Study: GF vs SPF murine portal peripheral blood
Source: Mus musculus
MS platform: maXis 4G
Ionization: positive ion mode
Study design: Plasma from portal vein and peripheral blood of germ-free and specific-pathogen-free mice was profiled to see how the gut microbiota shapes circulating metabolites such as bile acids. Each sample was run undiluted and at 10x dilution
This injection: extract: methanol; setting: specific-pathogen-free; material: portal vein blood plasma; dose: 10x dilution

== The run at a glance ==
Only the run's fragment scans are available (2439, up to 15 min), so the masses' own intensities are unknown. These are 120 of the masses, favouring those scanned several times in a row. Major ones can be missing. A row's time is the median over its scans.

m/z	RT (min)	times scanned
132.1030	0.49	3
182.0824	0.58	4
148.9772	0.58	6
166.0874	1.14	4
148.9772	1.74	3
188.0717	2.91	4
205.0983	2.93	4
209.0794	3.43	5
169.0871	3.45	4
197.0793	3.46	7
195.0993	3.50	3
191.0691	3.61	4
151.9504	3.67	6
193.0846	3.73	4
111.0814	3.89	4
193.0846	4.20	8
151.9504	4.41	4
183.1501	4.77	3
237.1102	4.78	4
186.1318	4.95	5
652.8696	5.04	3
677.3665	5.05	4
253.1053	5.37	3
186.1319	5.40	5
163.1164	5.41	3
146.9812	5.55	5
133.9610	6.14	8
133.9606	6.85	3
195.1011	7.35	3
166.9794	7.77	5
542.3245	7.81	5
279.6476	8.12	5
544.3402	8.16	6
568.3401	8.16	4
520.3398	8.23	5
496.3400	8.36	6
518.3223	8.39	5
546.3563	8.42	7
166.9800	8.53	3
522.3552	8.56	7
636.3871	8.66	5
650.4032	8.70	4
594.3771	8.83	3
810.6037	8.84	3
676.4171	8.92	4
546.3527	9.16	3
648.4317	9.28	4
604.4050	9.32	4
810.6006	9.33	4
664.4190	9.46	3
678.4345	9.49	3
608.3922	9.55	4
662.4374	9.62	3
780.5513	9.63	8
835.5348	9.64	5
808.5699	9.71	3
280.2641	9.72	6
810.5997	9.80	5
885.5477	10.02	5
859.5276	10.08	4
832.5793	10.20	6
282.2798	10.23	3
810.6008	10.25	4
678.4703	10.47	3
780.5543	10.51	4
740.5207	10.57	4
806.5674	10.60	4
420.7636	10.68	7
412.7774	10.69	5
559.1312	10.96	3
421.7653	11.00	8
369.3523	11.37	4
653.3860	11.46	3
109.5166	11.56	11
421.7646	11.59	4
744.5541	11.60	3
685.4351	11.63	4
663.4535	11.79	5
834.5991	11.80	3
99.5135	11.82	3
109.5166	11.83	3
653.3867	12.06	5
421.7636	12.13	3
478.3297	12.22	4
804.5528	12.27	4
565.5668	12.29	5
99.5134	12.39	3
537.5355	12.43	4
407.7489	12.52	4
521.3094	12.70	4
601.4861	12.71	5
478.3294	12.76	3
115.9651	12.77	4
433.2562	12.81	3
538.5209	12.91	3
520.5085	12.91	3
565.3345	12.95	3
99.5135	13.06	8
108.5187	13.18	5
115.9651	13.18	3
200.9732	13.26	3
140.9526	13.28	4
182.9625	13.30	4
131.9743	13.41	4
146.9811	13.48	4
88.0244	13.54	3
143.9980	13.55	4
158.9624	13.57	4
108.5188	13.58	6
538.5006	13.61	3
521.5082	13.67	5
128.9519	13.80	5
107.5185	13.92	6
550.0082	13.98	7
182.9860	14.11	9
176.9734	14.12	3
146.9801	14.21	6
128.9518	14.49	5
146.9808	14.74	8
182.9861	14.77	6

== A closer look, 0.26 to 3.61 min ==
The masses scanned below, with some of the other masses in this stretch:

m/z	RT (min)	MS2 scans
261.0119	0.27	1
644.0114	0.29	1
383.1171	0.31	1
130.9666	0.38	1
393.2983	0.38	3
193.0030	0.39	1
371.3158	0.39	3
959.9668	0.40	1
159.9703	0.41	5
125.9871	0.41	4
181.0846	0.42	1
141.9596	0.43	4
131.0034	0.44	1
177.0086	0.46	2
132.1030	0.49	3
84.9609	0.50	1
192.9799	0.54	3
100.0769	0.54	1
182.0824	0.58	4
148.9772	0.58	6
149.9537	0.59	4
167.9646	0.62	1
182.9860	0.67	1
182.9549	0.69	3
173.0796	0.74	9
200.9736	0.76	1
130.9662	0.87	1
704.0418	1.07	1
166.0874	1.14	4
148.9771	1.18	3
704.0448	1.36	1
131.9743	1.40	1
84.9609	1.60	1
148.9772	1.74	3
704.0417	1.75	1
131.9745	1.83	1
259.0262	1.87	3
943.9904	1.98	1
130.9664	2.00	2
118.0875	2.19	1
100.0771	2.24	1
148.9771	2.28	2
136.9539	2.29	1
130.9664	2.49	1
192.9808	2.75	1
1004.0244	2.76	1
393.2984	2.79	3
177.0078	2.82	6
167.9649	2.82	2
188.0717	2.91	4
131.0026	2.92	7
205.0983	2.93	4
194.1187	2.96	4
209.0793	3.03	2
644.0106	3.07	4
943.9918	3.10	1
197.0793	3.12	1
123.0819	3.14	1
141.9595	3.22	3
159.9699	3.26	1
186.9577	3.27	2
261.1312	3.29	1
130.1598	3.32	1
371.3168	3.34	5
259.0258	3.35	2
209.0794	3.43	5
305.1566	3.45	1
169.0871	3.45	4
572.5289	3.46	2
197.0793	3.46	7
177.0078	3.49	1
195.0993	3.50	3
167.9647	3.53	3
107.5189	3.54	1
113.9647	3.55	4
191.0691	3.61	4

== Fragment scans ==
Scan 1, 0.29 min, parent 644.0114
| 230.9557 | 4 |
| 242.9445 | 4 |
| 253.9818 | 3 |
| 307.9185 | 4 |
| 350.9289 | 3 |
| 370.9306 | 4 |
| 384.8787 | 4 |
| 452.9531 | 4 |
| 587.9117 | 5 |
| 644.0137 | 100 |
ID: Reads as inorganic or metal-containing ion. Estimated probability 0.65.

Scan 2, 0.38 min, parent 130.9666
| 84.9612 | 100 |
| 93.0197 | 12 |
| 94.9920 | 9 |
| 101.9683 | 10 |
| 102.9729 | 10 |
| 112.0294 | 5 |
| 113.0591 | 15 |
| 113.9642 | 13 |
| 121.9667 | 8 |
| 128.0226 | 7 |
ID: Reads as inorganic or metal-containing ion. This scan alone may not settle the call. Estimated probability 0.78.

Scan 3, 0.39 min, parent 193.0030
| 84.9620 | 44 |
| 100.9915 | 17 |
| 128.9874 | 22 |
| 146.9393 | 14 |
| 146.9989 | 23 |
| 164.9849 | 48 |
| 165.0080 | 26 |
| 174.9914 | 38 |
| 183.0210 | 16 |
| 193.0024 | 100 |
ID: Reads as inorganic or metal-containing ion. Estimated probability 0.65.

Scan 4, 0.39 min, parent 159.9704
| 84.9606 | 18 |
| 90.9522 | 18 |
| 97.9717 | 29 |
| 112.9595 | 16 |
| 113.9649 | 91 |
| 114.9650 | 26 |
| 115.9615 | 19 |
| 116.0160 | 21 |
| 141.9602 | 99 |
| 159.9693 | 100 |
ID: Fragments: 141.9602 C4NO3S+, 113.9649 C3NO2S+. Tentative composition C4H2NO4S+.

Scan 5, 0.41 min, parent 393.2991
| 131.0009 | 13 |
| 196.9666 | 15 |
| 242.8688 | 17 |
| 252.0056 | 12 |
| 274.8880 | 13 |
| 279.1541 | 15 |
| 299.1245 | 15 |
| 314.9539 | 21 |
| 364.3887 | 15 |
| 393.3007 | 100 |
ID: Tentative composition C22H42NaO4+. Another ion of the same compound would help confirm this. Some main peaks are unassigned, so the spectrum may be mixed.

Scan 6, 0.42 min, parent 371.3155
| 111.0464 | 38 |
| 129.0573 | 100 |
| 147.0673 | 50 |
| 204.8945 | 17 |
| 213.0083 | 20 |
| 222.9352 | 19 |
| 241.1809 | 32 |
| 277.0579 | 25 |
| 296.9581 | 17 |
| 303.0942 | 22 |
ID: Tentative composition C22H43O4+. Some main peaks are unassigned, so the spectrum may be mixed.

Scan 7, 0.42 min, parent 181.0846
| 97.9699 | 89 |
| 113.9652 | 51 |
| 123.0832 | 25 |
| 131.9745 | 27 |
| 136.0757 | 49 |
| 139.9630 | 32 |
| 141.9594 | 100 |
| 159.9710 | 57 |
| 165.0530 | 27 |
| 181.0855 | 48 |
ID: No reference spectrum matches. Formula: undetermined.

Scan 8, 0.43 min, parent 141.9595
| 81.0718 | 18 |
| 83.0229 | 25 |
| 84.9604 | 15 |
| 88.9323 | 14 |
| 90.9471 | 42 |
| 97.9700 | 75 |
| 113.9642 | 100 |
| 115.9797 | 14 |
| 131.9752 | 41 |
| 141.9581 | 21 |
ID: Reads as inorganic or metal-containing ion. Estimated probability 0.80.

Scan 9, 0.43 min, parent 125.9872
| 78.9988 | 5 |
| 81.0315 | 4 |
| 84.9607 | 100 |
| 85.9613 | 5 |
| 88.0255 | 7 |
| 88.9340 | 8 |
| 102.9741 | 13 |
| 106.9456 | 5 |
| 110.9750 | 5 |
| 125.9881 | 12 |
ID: Reads as inorganic or metal-containing ion. Estimated probability 0.80.

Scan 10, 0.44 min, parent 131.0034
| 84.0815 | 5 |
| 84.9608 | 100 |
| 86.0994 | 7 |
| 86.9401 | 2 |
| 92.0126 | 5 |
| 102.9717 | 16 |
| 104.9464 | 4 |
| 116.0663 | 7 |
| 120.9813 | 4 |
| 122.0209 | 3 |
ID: Reads as inorganic or metal-containing ion. Estimated probability 0.80.

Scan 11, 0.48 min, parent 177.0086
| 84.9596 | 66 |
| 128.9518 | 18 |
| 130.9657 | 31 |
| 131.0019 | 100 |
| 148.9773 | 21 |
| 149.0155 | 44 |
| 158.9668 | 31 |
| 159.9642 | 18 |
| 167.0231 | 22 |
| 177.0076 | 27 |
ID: Probably not a sample metabolite as such: iron adduct ion, FeC4H11NO3+. Estimated probability 0.80.

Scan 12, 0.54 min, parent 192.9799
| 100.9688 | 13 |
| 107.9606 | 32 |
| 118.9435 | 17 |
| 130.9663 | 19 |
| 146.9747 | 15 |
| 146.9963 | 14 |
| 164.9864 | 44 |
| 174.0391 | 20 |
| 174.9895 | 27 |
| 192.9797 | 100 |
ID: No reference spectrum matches. Formula: undetermined. Neutral losses: CO to 164.9864, CH2O2 to 146.9747.

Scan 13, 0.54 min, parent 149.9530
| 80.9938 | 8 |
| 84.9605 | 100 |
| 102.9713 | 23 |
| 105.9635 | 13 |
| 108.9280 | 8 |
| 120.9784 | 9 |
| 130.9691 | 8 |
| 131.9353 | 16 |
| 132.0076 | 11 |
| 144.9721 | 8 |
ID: Reads as inorganic or metal-containing ion. Estimated probability 0.65.

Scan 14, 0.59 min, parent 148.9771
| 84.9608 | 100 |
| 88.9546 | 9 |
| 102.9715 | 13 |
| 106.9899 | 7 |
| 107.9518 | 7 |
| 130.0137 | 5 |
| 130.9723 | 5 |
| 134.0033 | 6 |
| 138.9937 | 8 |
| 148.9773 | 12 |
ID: Reads as inorganic or metal-containing ion. Estimated probability 0.80.

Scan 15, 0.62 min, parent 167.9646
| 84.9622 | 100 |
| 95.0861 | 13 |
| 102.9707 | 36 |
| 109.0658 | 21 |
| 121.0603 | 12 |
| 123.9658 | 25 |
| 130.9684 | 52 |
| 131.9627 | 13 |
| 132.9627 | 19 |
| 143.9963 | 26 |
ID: Reads as inorganic or metal-containing ion. This scan alone may not settle the call. Estimated probability 0.78.

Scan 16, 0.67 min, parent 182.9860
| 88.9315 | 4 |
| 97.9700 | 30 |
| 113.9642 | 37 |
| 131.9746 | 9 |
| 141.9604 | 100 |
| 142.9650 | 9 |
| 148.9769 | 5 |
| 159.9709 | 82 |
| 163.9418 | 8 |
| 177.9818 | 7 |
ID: Reads as inorganic or metal-containing ion. Estimated probability 0.80.

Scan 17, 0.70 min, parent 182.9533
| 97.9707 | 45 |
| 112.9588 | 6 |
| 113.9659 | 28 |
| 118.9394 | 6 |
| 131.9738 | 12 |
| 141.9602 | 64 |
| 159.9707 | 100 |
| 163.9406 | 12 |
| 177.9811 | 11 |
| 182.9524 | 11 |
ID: Reads as inorganic or metal-containing ion. Estimated probability 0.80.

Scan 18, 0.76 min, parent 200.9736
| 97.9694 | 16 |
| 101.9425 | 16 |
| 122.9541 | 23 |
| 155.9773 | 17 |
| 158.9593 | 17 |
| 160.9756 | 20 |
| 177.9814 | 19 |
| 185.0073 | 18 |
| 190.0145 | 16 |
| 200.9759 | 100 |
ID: Reads as inorganic or metal-containing ion. Estimated probability 0.65.

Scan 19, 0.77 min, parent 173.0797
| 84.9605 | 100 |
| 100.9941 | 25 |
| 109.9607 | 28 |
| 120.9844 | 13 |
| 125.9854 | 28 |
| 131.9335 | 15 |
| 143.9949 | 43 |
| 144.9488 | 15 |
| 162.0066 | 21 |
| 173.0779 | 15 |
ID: Reads as inorganic or metal-containing ion. This scan alone may not settle the call. Estimated probability 0.78.

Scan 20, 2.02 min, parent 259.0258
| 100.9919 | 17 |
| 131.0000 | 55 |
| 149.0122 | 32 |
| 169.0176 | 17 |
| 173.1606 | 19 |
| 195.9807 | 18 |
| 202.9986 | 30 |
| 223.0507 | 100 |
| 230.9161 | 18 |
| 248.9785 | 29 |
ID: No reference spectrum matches. Formula: undetermined. Neutral losses: HCl to 223.0507.

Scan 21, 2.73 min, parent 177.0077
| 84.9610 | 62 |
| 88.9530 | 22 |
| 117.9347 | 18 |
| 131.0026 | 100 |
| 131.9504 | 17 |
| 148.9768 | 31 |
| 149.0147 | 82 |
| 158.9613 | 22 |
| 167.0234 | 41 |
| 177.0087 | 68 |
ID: Probably not a sample metabolite as such: iron adduct ion, FeC4H11NO3+. This scan alone may not settle the call. Estimated probability 0.78.

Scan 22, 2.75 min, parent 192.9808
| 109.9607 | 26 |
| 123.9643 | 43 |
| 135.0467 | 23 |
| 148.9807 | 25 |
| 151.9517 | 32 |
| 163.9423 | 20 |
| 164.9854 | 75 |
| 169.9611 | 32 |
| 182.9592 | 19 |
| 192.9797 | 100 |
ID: Reads as inorganic or metal-containing ion. Estimated probability 0.65.

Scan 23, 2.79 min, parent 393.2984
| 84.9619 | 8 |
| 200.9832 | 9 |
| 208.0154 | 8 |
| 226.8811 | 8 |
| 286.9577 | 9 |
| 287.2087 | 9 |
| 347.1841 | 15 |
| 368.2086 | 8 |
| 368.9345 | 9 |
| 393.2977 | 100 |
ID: Composition C22H42NaO4+; not identified further. Another ion of the same compound would help confirm this.

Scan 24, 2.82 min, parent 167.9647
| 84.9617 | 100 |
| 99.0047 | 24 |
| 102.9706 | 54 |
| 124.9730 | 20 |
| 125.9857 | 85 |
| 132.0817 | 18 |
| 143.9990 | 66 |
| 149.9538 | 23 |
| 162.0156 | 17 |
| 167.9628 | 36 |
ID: Reads as inorganic or metal-containing ion. This scan alone may not settle the call. Estimated probability 0.78.

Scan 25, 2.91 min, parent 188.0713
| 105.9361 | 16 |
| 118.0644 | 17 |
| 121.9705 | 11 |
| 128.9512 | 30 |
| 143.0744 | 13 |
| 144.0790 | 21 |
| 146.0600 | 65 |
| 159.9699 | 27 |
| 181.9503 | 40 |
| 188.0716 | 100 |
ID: Composition C11H10NO2+; not identified further.

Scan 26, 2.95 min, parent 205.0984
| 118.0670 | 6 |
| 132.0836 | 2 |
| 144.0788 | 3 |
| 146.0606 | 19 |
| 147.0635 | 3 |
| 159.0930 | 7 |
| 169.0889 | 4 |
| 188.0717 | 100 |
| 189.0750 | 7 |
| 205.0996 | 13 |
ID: Ion C11H13N2O2+, likely [M+H]+ of C11H12N2O2; structure open. This scan alone may not settle the call. Estimated probability 0.75.
Ranked candidates for C11H12N2O2 [M+H]+:
- Tryptophan, NC(Cc1c[nH]c2ccccc12)C(=O)O, p=0.23
- 2-(1H-indol-3-ylmethylamino)acetic acid, O=C(O)CNCc1c[nH]c2ccccc12, p=0.03
- something else, p=0.74

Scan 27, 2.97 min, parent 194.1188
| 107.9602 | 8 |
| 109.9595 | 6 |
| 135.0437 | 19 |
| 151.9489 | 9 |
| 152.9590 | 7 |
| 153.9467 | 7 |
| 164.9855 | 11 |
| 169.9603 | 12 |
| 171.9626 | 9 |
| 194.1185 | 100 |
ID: Tentative composition C11H16NO2+. This scan alone may not settle the call.

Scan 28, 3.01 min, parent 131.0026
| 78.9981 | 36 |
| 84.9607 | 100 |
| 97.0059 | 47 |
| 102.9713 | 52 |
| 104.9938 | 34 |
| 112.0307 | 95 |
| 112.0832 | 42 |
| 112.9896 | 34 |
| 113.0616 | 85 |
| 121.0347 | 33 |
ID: Reads as inorganic or metal-containing ion. This scan alone may not settle the call. Estimated probability 0.77.

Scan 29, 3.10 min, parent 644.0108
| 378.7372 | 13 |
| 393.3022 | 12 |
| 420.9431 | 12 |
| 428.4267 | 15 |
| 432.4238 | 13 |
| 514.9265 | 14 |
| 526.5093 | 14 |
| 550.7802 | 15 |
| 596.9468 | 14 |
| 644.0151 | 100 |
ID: Reads as inorganic or metal-containing ion. Estimated probability 0.65.

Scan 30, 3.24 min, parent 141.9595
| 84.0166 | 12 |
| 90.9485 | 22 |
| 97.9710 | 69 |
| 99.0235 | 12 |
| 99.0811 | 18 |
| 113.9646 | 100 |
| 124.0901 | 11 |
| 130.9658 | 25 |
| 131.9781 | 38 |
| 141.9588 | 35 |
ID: Reads as inorganic or metal-containing ion. Estimated probability 0.80.

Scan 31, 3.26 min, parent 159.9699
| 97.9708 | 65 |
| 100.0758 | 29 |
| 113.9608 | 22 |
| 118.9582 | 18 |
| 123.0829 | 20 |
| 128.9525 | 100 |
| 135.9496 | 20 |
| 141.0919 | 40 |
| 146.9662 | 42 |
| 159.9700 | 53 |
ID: Tentative composition C4H2NO4S+. The call may need more than this one scan. Some main peaks are unassigned, so the spectrum may be mixed.

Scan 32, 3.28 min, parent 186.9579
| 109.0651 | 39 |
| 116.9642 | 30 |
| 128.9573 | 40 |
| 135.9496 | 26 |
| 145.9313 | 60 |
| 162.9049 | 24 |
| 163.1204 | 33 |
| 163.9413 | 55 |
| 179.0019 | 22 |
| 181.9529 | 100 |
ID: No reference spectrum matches. Formula: undetermined.

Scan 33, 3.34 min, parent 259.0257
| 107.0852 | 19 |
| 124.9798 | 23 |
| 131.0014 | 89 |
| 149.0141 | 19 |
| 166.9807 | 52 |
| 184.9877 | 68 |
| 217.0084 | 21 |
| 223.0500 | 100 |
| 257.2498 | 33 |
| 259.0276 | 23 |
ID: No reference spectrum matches. Formula: undetermined. Neutral losses: HCl to 223.0500.

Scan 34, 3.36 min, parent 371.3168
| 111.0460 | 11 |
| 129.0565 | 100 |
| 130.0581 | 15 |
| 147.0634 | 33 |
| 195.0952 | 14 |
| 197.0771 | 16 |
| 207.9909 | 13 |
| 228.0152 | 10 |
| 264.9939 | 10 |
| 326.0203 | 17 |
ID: Tentative composition C22H43O4+. This scan alone may not settle the call. Some main peaks are unassigned, so the spectrum may be mixed.

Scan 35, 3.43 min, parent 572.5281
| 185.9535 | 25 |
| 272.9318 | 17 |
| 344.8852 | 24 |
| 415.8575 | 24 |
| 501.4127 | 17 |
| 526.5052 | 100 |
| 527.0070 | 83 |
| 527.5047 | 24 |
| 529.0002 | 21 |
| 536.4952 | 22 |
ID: Reads as inorganic or metal-containing ion. Estimated probability 0.65.

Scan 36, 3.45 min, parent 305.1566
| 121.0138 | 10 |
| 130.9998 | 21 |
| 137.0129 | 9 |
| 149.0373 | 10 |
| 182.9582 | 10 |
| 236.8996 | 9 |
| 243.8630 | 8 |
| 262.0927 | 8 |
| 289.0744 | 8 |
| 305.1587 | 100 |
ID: Composition C12H26NaO7+; not identified further. Another ion of the same compound would help confirm this.

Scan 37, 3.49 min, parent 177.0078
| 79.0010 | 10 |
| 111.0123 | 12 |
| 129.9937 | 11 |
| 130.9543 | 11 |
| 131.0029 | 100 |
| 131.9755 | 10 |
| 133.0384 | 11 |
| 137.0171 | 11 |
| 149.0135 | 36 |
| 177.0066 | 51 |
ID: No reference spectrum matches. Formula: undetermined. Neutral losses: CO to 149.0135, CH2O2 to 131.0029.

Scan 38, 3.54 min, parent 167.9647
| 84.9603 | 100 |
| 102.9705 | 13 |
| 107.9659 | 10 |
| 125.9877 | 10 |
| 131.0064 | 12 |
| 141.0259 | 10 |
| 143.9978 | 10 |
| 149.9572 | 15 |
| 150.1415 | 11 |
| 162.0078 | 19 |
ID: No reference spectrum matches. Formula: undetermined.

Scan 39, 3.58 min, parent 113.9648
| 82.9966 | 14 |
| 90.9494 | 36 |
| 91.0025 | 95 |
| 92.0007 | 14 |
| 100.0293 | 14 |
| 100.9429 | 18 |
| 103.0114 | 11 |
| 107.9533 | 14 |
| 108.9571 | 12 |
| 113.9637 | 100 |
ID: Reads as inorganic or metal-containing ion. This scan alone may not settle the call. Estimated probability 0.74.

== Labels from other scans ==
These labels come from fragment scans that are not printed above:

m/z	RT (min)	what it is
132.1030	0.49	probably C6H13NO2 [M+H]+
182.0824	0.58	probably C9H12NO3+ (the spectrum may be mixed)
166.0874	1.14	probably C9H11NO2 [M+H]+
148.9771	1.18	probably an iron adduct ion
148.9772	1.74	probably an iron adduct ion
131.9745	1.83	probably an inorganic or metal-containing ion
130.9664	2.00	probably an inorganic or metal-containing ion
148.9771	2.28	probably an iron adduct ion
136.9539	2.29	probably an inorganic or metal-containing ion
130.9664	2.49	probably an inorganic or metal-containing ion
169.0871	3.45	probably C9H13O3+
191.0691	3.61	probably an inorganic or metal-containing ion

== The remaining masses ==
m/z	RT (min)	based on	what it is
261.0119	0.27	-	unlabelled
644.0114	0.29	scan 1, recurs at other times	probably an inorganic or metal-containing ion (perhaps background, or a peak's tail)
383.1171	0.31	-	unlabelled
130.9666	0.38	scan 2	probably an inorganic or metal-containing ion
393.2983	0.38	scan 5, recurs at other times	tentatively C22H42NaO4+ (the spectrum may be mixed) (perhaps background, or a peak's tail)
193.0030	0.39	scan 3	probably an inorganic or metal-containing ion
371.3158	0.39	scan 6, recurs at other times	tentatively C22H43O4+ (the spectrum may be mixed) (perhaps background, or a peak's tail)
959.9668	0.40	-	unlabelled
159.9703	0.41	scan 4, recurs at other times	tentatively C4H2NO4S+ (perhaps background, or a peak's tail)
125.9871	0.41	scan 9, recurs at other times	probably an inorganic or metal-containing ion (perhaps background, or a peak's tail)
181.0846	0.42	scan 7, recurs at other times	unlabelled (perhaps background, or a peak's tail)
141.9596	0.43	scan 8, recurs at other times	probably an inorganic or metal-containing ion (perhaps background, or a peak's tail)
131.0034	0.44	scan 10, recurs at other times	probably an inorganic or metal-containing ion (perhaps background, or a peak's tail)
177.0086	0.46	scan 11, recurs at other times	probably an iron adduct ion (perhaps background, or a peak's tail)
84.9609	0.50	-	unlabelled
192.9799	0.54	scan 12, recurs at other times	unlabelled (perhaps background, or a peak's tail)
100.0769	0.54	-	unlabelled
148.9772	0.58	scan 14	probably an inorganic or metal-containing ion
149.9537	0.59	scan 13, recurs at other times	probably an inorganic or metal-containing ion (perhaps background, or a peak's tail)
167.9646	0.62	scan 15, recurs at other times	probably an inorganic or metal-containing ion (perhaps background, or a peak's tail)
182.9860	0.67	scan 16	probably an inorganic or metal-containing ion
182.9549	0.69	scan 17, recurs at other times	probably an inorganic or metal-containing ion (perhaps background, or a peak's tail)
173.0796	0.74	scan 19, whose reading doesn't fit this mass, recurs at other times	unlabelled (perhaps background, or a peak's tail)
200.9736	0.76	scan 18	probably an inorganic or metal-containing ion
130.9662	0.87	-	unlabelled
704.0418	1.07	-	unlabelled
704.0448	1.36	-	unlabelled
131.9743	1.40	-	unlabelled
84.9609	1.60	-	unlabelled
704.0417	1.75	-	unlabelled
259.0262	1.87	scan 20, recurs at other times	unlabelled (perhaps background, or a peak's tail)
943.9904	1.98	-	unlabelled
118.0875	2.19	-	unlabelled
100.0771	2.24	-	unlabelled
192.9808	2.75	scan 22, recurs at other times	probably an inorganic or metal-containing ion (perhaps background, or a peak's tail)
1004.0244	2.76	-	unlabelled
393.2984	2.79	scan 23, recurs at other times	probably C22H42NaO4+ (perhaps background, or a peak's tail)
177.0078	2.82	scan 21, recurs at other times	probably an iron adduct ion (perhaps background, or a peak's tail)
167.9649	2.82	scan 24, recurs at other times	probably an inorganic or metal-containing ion (perhaps background, or a peak's tail)
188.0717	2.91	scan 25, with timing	probably [M+H-NH3]+ of the molecule that gives 205.0983 (C11H12N2O2)
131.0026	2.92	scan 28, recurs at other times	probably an inorganic or metal-containing ion (perhaps background, or a peak's tail)
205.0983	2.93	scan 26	probably C11H12N2O2 [M+H]+
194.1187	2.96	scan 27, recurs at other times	tentatively C11H16NO2+ (perhaps background, or a peak's tail)
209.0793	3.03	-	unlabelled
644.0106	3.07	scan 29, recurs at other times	probably an inorganic or metal-containing ion (perhaps background, or a peak's tail)
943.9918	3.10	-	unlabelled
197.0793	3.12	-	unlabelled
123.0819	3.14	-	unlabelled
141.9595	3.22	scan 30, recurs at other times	probably an inorganic or metal-containing ion (perhaps background, or a peak's tail)
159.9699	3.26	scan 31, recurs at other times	tentatively C4H2NO4S+ (the spectrum may be mixed) (perhaps background, or a peak's tail)
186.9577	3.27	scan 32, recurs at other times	unlabelled (perhaps background, or a peak's tail)
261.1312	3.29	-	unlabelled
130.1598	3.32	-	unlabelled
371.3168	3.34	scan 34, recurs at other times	tentatively C22H43O4+ (the spectrum may be mixed) (perhaps background, or a peak's tail)
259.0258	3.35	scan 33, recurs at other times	unlabelled (perhaps background, or a peak's tail)
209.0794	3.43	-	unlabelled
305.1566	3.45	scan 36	probably C12H26NaO7+
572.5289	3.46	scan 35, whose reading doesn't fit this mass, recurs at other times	unlabelled (perhaps background, or a peak's tail)
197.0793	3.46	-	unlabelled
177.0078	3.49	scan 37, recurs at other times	unlabelled (perhaps background, or a peak's tail)
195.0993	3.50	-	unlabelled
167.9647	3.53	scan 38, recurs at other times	unlabelled (perhaps background, or a peak's tail)
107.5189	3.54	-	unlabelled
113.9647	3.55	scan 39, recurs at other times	probably an inorganic or metal-containing ion (perhaps background, or a peak's tail)

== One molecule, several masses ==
- At 2.93 min, 2 masses probably come from one molecule, C11H12N2O2: 205.0983 [M+H]+ and 188.0717 [M+H-NH3]+.